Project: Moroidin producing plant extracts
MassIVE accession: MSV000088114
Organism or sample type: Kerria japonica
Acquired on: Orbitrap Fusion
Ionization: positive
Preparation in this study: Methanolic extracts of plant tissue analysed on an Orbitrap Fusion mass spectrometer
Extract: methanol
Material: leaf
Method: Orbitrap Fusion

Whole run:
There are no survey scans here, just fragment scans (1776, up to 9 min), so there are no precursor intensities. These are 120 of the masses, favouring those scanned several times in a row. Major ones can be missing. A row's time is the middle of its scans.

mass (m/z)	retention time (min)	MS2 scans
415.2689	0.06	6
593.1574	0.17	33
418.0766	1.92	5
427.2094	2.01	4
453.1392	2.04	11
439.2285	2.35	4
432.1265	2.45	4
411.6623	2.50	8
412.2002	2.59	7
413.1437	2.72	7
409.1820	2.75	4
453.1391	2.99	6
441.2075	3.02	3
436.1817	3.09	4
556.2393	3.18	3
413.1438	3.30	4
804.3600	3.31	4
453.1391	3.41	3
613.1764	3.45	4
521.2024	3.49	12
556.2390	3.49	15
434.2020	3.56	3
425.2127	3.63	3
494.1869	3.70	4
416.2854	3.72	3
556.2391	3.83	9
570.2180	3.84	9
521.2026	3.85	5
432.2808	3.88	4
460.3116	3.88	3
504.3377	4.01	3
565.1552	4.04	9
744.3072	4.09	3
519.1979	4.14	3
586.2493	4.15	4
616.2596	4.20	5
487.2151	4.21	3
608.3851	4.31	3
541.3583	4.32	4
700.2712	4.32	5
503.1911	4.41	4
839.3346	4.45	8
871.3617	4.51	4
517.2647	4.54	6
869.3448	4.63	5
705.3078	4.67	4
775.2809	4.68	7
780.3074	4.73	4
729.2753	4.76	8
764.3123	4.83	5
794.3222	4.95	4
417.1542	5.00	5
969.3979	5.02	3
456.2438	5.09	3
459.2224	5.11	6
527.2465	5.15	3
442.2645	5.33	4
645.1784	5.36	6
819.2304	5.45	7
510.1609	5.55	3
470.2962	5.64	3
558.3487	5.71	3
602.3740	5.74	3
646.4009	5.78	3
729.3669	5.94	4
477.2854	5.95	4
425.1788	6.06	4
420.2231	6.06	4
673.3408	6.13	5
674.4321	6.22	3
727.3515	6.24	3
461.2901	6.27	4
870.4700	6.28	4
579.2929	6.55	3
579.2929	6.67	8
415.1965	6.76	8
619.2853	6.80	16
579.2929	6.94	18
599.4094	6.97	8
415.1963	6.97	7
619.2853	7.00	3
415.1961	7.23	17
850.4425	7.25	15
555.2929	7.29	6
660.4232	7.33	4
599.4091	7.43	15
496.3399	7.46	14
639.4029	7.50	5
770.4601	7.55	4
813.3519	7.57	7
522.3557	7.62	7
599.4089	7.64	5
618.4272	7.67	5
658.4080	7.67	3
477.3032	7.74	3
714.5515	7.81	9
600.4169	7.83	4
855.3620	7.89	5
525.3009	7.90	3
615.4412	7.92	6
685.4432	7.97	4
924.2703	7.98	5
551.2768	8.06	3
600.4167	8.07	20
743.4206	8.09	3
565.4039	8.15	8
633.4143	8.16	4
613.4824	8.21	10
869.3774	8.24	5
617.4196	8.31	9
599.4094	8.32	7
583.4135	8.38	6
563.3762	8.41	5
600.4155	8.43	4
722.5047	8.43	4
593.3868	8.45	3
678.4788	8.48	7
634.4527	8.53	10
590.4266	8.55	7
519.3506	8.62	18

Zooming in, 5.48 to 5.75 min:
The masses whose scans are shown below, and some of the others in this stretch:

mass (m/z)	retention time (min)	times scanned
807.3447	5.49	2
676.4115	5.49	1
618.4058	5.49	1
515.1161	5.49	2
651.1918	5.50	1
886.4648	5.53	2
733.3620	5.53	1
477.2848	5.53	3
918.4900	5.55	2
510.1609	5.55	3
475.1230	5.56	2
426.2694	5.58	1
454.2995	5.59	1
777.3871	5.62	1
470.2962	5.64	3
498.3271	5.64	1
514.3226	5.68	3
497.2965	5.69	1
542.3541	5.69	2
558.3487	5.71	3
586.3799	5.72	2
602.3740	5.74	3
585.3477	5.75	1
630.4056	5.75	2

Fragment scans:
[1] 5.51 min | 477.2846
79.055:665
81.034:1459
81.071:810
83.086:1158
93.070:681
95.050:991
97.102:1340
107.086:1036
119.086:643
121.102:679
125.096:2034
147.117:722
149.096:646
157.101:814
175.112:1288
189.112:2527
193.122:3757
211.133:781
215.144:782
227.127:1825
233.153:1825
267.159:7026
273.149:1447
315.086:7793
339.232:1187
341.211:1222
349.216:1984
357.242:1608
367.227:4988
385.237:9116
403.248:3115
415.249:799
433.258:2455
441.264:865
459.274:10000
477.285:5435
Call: Fragment formulas: 459.274 C27H39O6+, 385.237 C24H33O4+. Ion formula C27H41O7+; adduct and structure open.

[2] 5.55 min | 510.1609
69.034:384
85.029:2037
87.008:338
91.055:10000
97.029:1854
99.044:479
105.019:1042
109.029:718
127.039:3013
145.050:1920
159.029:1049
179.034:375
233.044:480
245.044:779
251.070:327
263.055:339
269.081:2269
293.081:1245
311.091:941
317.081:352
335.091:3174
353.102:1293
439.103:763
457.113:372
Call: Ion C23H28NO12+, likely [M+NH4]+ of C23H24O12; structure open. Likely class: Organooxygen compounds.

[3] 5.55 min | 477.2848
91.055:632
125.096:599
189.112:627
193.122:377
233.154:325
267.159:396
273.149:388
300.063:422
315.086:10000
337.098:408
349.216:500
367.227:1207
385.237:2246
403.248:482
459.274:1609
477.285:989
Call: Mass differences fit H2O to 459.274. Ion formula C27H41O7+; adduct and structure open. A better scan would help confirm this. Some main peaks are unassigned, so the spectrum may be mixed.

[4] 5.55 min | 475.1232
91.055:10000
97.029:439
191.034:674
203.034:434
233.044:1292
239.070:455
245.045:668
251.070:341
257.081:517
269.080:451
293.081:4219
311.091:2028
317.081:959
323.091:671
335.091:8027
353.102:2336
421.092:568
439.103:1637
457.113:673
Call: Best ion formula, uncertain: C23H23O11+.

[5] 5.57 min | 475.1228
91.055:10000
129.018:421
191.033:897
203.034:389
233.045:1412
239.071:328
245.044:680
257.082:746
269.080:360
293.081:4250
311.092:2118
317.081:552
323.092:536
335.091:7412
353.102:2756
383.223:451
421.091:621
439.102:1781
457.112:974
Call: Mass differences fit 2 H2O to 439.102. Assigned ions: 335.091 C20H15O5+, 91.055 C7H7+. Best ion formula, uncertain: C23H23O11+.

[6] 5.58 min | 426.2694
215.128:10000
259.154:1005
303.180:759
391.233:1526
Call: Ion C19H40NO9+, likely [M+NH4]+ of C19H36O9; structure open.
Structure candidates for C19H36O9 [M+NH4]+, most likely first:
O=C(O)CCCCCCCC(=O)OCCOCCOCCOCCOCCO (in silico): 0.19
none of these: 0.81

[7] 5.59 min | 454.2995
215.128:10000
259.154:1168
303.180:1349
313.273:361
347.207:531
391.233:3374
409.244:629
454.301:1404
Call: Ion C21H44NO9+, likely [M+NH4]+ of C21H40O9; structure open.

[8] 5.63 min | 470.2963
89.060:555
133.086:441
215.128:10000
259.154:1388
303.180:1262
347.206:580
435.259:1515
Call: Fragment formulas: 435.259 C21H39O9+, 215.128 C11H19O4+, 89.060 C4H9O2+. Ion C21H44NO10+, likely [M+NH4]+ of C21H40O10; structure open.
Structure candidates for C21H40O10 [M+NH4]+, most likely first:
O=C(O)CCCCCCCC(=O)OCCOCCOCCOCCOCCOCCO (in silico): 0.21
none of these: 0.79

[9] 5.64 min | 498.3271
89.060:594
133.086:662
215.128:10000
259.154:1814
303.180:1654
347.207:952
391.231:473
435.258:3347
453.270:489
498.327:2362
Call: Ion C23H48NO10+, likely [M+NH4]+ of C23H44O10; structure open.

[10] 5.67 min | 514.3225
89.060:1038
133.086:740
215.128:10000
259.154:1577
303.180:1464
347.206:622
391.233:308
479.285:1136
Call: Mass differences fit H2O + NH3 to 479.285. Assigned product ions: 259.154 C13H23O5+, 215.128 C11H19O4+. Ion C23H48NO11+, likely [M+NH4]+ of C23H44O11; structure open.
Structure candidates for C23H44O11 [M+NH4]+, most likely first:
O=C(O)CCCCCCCC(=O)OCCOCCOCCOCCOCCOCCOCCO (in silico): 0.15
O=C(CCCCCCCC(=O)OCCOCCOCCOCCO)OCCOCCOCCO (in silico): 0.07
none of these: 0.78

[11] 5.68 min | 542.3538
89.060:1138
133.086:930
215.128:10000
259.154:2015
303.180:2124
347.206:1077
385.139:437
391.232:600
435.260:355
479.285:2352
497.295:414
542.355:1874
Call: Ion C25H52NO11+, likely [M+NH4]+ of C25H48O11; structure open.

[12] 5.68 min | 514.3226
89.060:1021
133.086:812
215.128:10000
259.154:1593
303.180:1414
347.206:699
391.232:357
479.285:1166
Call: Assigned ions: 479.285 C23H43O10+, 259.154 C13H23O5+, 215.128 C11H19O4+, 133.086 C6H13O3+, 89.060 C4H9O2+. Ion C23H48NO11+, likely [M+NH4]+ of C23H44O11; structure open.
Structure candidates for C23H44O11 [M+NH4]+, most likely first:
O=C(O)CCCCCCCC(=O)OCCOCCOCCOCCOCCOCCOCCO (in silico): 0.15
O=C(CCCCCCCC(=O)OCCOCCOCCOCCO)OCCOCCOCCO (in silico): 0.07
none of these: 0.78

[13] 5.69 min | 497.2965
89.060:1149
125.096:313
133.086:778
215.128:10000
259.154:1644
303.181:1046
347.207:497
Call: Appears at about the same time as scan 10, and the two masses fit one molecule, C23H44O11, as [M+NH4]+ there and [M+H]+ here. So this ion is probably C23H45O11+.
Structure candidates for C23H44O11 [M+H]+, most likely first:
O=C(CCCCCCCC(=O)OCCOCCOCCOCCO)OCCOCCOCCO (in silico): 0.08
O=C(O)CCCCCCCC(=O)OCCOCCOCCOCCOCCOCCOCCO (in silico): 0.05
none of these: 0.87

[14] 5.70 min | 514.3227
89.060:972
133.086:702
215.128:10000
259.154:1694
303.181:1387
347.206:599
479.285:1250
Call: Mass differences fit H2O + NH3 to 479.285. Assigned ions: 259.154 C13H23O5+, 215.128 C11H19O4+. Ion C23H48NO11+, likely [M+NH4]+ of C23H44O11; structure open.
Structure candidates for C23H44O11 [M+NH4]+, most likely first:
O=C(O)CCCCCCCC(=O)OCCOCCOCCOCCOCCOCCOCCO (in silico): 0.15
O=C(CCCCCCCC(=O)OCCOCCOCCOCCO)OCCOCCOCCO (in silico): 0.07
none of these: 0.78

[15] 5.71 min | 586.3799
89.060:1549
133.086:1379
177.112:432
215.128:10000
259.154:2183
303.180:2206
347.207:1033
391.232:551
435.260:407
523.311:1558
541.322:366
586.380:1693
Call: Ion C27H56NO12+, likely [M+NH4]+ of C27H52O12; structure open.

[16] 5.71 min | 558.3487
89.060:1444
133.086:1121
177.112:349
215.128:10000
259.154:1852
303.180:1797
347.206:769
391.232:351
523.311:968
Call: Ion C25H52NO12+, likely [M+NH4]+ of C25H48O12; structure open.
Structure candidates for C25H48O12 [M+NH4]+, most likely first:
O=C(O)CCCCCCCC(=O)OCCOCCOCCOCCOCCOCCOCCOCCO (in silico): 0.13
O=C(CCCCCCCC(=O)OCCOCCOCCOCCO)OCCOCCOCCOCCO (in silico): 0.09
none of these: 0.78

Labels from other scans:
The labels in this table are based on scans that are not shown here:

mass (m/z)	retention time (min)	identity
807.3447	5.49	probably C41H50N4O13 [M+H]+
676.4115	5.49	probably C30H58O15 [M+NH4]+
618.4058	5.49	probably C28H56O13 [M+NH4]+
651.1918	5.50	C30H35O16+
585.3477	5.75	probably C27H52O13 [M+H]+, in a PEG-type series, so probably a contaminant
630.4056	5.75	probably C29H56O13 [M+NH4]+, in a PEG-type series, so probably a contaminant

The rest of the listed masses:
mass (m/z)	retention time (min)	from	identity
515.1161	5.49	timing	probably [M+Na]+ of the molecule that gives 510.1609 (C23H24O12)
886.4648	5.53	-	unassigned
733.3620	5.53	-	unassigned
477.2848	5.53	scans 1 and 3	C27H41O7+
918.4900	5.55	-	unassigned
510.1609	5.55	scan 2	probably C23H24O12 [M+NH4]+
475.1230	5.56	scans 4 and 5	tentatively C23H23O11+
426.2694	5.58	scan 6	probably C19H36O9 [M+NH4]+, in a PEG-type series, so probably a contaminant
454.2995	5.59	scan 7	probably C21H40O9 [M+NH4]+, in a PEG-type series, so probably a contaminant
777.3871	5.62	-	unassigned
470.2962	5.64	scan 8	probably C21H40O10 [M+NH4]+, in a PEG-type series, so probably a contaminant
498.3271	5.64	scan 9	probably C23H44O10 [M+NH4]+, in a PEG-type series, so probably a contaminant
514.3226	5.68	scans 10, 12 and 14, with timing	probably [M+NH4]+ of the molecule that gives 497.2965 (C23H44O11)
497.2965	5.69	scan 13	probably C23H44O11 [M+H]+
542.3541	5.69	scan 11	probably C25H48O11 [M+NH4]+, in a PEG-type series, so probably a contaminant
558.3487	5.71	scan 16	probably C25H48O12 [M+NH4]+, in a PEG-type series, so probably a contaminant
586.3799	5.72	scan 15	probably C27H52O12 [M+NH4]+, in a PEG-type series, so probably a contaminant
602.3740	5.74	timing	probably [M+NH4]+ of the molecule that gives 585.3477 (C27H52O13), in a PEG-type series, so probably a contaminant

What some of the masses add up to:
- At 5.55 min, 2 masses probably come from one molecule, C23H24O12: 510.1609 [M+NH4]+ and 515.1161 [M+Na]+.
- At 5.69 min, 2 masses probably come from one molecule, C23H44O11: 497.2965 [M+H]+ and 514.3226 [M+NH4]+.
- At 5.75 min, 2 masses probably come from one molecule, C27H52O13, in a PEG-type series, so probably a contaminant: 585.3477 [M+H]+ and 602.3740 [M+NH4]+.